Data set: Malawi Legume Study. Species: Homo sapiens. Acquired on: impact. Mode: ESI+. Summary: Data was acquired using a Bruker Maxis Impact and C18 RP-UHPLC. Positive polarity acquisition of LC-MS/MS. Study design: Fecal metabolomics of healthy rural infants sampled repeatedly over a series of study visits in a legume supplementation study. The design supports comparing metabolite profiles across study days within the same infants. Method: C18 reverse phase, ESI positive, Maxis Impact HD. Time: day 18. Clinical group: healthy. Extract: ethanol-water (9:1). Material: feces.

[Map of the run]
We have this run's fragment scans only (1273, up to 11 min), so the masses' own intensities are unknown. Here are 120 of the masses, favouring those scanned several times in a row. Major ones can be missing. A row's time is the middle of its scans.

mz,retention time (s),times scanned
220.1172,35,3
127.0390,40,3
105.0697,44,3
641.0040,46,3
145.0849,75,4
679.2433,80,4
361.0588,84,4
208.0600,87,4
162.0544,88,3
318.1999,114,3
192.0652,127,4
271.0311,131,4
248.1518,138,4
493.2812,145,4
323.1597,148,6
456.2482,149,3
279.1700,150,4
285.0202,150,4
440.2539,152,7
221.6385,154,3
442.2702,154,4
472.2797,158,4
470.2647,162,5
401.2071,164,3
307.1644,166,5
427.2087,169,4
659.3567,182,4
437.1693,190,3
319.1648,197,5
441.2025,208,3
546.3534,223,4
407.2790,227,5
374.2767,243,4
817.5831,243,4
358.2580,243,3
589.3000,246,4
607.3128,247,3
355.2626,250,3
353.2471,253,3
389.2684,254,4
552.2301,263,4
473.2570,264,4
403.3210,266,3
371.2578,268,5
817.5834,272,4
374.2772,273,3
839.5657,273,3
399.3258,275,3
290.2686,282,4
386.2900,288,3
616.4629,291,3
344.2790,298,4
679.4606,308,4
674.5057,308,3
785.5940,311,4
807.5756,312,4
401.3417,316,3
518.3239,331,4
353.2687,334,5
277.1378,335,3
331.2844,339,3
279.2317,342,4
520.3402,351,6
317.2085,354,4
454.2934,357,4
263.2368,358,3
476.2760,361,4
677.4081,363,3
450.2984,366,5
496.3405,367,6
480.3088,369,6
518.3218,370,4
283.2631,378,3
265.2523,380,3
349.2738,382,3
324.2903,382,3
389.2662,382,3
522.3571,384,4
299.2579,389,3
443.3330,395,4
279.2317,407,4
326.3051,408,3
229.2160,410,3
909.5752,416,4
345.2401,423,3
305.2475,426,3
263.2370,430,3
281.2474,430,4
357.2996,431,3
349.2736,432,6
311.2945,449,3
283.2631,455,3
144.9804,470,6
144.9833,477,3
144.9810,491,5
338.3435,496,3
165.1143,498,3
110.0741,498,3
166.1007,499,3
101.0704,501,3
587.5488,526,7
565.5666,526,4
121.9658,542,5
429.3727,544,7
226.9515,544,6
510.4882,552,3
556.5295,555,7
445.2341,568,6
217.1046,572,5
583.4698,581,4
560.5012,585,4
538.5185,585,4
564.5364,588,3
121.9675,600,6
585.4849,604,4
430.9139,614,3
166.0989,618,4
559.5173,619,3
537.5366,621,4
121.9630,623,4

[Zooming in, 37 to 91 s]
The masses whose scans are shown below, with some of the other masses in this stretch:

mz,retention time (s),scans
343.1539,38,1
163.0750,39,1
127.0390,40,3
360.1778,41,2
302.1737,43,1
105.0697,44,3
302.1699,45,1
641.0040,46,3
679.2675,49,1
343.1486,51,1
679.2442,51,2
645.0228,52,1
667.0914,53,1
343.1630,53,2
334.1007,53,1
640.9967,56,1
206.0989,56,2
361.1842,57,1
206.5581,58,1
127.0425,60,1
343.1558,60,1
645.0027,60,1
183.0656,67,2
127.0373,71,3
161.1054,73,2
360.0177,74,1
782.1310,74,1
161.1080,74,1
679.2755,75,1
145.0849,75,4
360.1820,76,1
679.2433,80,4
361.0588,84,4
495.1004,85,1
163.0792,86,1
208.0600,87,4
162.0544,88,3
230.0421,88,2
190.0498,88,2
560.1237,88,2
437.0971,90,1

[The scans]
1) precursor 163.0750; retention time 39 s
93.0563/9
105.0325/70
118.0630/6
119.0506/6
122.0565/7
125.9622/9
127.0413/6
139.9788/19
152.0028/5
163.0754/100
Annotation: Best ion formula, uncertain: C10H11O2+. This scan alone may not settle the call.

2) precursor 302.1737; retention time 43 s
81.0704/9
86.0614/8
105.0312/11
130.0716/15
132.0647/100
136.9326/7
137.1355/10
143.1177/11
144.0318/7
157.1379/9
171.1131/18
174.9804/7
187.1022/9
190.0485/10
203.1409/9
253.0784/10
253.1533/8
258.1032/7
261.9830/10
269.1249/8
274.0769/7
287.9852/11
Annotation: Small ions: 132.0647 C5H10NO3+, 81.0704 C6H9+. Formula: undetermined. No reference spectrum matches.

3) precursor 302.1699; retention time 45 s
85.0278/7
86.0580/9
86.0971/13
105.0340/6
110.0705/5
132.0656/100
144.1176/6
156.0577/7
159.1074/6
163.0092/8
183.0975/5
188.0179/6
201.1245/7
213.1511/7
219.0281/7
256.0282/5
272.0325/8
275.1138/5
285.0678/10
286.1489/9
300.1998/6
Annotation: Small ions: 132.0656 C5H10NO3+, 86.0971 C5H12N+, 85.0278 C4H5O2+. Formula: undetermined. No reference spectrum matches.

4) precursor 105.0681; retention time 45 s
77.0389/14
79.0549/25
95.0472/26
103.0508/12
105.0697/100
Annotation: The ion is C8H9+.
Peak assignments: m/z 77.0389 C6H5+ (loss of C2H4) | m/z 79.0549 C6H7+ (loss of C2H2) | m/z 105.0697 C8H9+ precursor

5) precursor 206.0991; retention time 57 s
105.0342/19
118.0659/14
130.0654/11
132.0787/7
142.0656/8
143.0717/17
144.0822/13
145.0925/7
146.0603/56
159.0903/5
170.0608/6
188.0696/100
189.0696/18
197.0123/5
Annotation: Small ions: 130.0654 C9H8N+, 118.0659 C8H8N+. Formula: undetermined. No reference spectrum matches.

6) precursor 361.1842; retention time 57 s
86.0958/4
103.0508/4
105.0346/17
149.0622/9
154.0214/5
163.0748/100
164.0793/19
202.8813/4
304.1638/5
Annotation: [M+NH4]+ of C20H22O5; a weak lead is Di(propylene glycol) dibenzoate, CC(COCC(C)OC(=O)c1ccccc1)OC(=O)c1ccccc1 or something close to it. The selected precursor is its M+1 isotope peak.

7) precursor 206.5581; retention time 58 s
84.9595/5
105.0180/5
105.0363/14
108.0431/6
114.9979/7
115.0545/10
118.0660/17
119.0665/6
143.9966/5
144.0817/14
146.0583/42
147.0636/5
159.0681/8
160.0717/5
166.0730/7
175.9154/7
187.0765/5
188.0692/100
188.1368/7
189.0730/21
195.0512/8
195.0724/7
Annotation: Formula: undetermined. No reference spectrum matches.

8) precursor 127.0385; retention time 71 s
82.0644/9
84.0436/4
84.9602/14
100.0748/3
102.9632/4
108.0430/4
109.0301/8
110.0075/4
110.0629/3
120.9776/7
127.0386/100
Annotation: Best ion formula, uncertain: C6H7O3+. This scan alone may not settle the call.

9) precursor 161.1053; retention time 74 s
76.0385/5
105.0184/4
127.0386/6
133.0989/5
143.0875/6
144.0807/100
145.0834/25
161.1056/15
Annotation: Small ions: 144.0807 C10H10N+. Formula: undetermined. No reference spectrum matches.

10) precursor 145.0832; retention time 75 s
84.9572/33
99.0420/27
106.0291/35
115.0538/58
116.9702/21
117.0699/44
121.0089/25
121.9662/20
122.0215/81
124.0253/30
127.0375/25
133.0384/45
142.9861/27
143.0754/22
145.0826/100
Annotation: Neutral losses: C2H6O to 99.0420. Formula: undetermined. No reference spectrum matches.

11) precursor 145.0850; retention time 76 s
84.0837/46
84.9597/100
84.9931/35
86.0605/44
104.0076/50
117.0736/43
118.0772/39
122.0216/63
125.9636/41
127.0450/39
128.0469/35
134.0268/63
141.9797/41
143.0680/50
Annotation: Best ion formula, uncertain: C7H13O3+. This scan alone may not settle the call.

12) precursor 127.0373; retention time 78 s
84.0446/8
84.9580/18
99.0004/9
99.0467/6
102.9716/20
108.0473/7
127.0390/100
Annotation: Likely inorganic or metal-containing ion. This scan alone may not settle the call.

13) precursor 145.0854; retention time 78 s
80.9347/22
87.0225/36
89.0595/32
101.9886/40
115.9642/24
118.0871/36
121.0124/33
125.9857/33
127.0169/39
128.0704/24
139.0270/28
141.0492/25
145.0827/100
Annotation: Best ion formula, uncertain: C7H13O3+. This scan alone may not settle the call.

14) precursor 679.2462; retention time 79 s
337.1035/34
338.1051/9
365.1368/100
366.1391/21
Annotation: Formula: undetermined. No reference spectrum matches.

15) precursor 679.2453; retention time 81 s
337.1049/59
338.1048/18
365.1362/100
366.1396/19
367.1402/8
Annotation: Formula: undetermined. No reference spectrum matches.

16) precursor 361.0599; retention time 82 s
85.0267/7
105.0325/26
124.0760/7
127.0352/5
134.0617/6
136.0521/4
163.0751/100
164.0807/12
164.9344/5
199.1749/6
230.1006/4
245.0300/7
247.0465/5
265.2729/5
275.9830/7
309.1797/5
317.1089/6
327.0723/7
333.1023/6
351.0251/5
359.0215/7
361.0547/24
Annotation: Small ions: 124.0760 C7H10NO+. Formula candidates: C15H13N4O5S+ 0.18. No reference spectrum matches.

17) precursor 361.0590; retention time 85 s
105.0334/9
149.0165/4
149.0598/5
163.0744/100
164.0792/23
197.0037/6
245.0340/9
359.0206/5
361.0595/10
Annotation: Formula candidates: C15H13N4O5S+ 0.10. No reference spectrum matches.

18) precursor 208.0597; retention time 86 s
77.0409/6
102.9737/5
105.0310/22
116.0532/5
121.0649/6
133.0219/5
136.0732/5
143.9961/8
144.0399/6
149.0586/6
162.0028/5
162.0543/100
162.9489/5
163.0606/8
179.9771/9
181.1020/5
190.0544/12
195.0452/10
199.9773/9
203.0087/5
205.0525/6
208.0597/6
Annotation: Best ion formula, uncertain: C10H10NO4+.
Peak assignments: m/z 121.0649 C8H9O+ (loss of C2HNO3) | m/z 162.0543 C9H8NO2+ (loss of CH2O2) | m/z 208.0597 C10H10NO4+ precursor

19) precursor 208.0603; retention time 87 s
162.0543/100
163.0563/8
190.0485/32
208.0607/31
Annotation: Ion C10H10NO4+, likely [M+H]+ of C10H9NO4; structure open. This scan alone may not settle the call.
Peak assignments: m/z 162.0543 C9H8NO2+ (loss of CH2O2) | m/z 208.0607 C10H10NO4+ precursor

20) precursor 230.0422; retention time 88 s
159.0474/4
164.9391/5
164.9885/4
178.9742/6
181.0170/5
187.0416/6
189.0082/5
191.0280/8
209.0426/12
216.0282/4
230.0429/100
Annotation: Elutes with scan 19, and the two masses fit one molecule, C10H9NO4, as [M+H]+ there and [M+Na]+ here. The ion is then C10H9NNaO4+.

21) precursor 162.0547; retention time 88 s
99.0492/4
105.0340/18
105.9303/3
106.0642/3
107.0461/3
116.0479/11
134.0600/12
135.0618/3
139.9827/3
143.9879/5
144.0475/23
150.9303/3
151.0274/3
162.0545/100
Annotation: The ion is C9H8NO2+. This scan alone may not settle the call.

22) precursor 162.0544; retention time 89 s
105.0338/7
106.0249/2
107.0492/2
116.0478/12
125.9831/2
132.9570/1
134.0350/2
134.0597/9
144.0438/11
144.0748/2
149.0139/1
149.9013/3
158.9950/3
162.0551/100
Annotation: The ion is C9H8NO2+. This scan alone may not settle the call.

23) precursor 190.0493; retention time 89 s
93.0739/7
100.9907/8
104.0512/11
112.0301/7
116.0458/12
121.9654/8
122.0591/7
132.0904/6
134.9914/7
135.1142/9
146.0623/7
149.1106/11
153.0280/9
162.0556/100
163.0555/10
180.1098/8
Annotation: Appears at about the same time as scan 19, and the two masses fit one molecule, C10H9NO4, as [M+H]+ there and [M+H-H2O]+ here. The ion is then C10H8NO3+.
Peak assignments: m/z 162.0556 C9H8NO2+ (loss of CO)
Possible structures for C10H7NO3 [M+H]+ (probability): 0.33 Kynurenic acid, O=C(O)c1cc(=O)c2ccccc2[nH]1 | 0.03 (4-oxo-1H-quinolin-2-yl) formate, O=COc1cc(=O)c2ccccc2[nH]1 | 0.64 not listed

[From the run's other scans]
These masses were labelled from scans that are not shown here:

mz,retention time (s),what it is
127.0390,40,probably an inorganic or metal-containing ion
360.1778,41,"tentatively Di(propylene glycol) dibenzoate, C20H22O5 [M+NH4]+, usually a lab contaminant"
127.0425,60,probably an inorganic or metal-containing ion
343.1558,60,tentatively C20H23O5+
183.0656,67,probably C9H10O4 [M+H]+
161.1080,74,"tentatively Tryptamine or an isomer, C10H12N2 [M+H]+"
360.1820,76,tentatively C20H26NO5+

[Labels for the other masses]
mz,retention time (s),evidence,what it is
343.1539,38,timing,"probably [M+H]+ of the molecule that gives 360.1778 (tentatively Di(propylene glycol) dibenzoate), usually a lab contaminant"
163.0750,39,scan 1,tentatively C10H11O2+
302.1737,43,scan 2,unlabelled
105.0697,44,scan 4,C8H9+
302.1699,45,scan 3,unlabelled
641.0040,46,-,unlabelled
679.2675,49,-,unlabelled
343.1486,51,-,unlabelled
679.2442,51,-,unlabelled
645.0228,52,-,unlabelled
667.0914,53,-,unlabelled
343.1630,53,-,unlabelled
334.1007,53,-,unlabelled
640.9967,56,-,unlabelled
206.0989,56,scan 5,unlabelled
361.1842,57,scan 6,perhaps an isotope peak of C20H26NO5+
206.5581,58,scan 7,unlabelled
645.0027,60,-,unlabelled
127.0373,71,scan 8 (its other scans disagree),tentatively C6H7O3+
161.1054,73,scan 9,unlabelled
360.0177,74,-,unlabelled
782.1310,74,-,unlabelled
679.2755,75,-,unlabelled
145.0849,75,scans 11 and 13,tentatively C7H13O3+
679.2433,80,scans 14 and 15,unlabelled
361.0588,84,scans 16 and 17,unlabelled
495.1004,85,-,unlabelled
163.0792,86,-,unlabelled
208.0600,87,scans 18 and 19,probably C10H9NO4 [M+H]+
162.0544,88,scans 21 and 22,probably C9H8NO2+
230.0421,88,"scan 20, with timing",probably [M+Na]+ of the molecule that gives 208.0600 (C10H9NO4)
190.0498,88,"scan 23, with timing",probably [M+H-H2O]+ of the molecule that gives 208.0600 (C10H9NO4)
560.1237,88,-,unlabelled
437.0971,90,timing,probably [2M+Na]+ of the molecule that gives 208.0600 (C10H9NO4)

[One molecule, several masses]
- At 41 s, 2 masses probably come from one molecule, tentatively Di(propylene glycol) dibenzoate (C20H22O5), usually a lab contaminant: 360.1778 [M+NH4]+ and 343.1539 [M+H]+.
- At 87 s, 4 masses probably come from one molecule, C10H9NO4: 208.0600 [M+H]+, 230.0421 [M+Na]+, 190.0498 [M+H-H2O]+ and 437.0971 [2M+Na]+.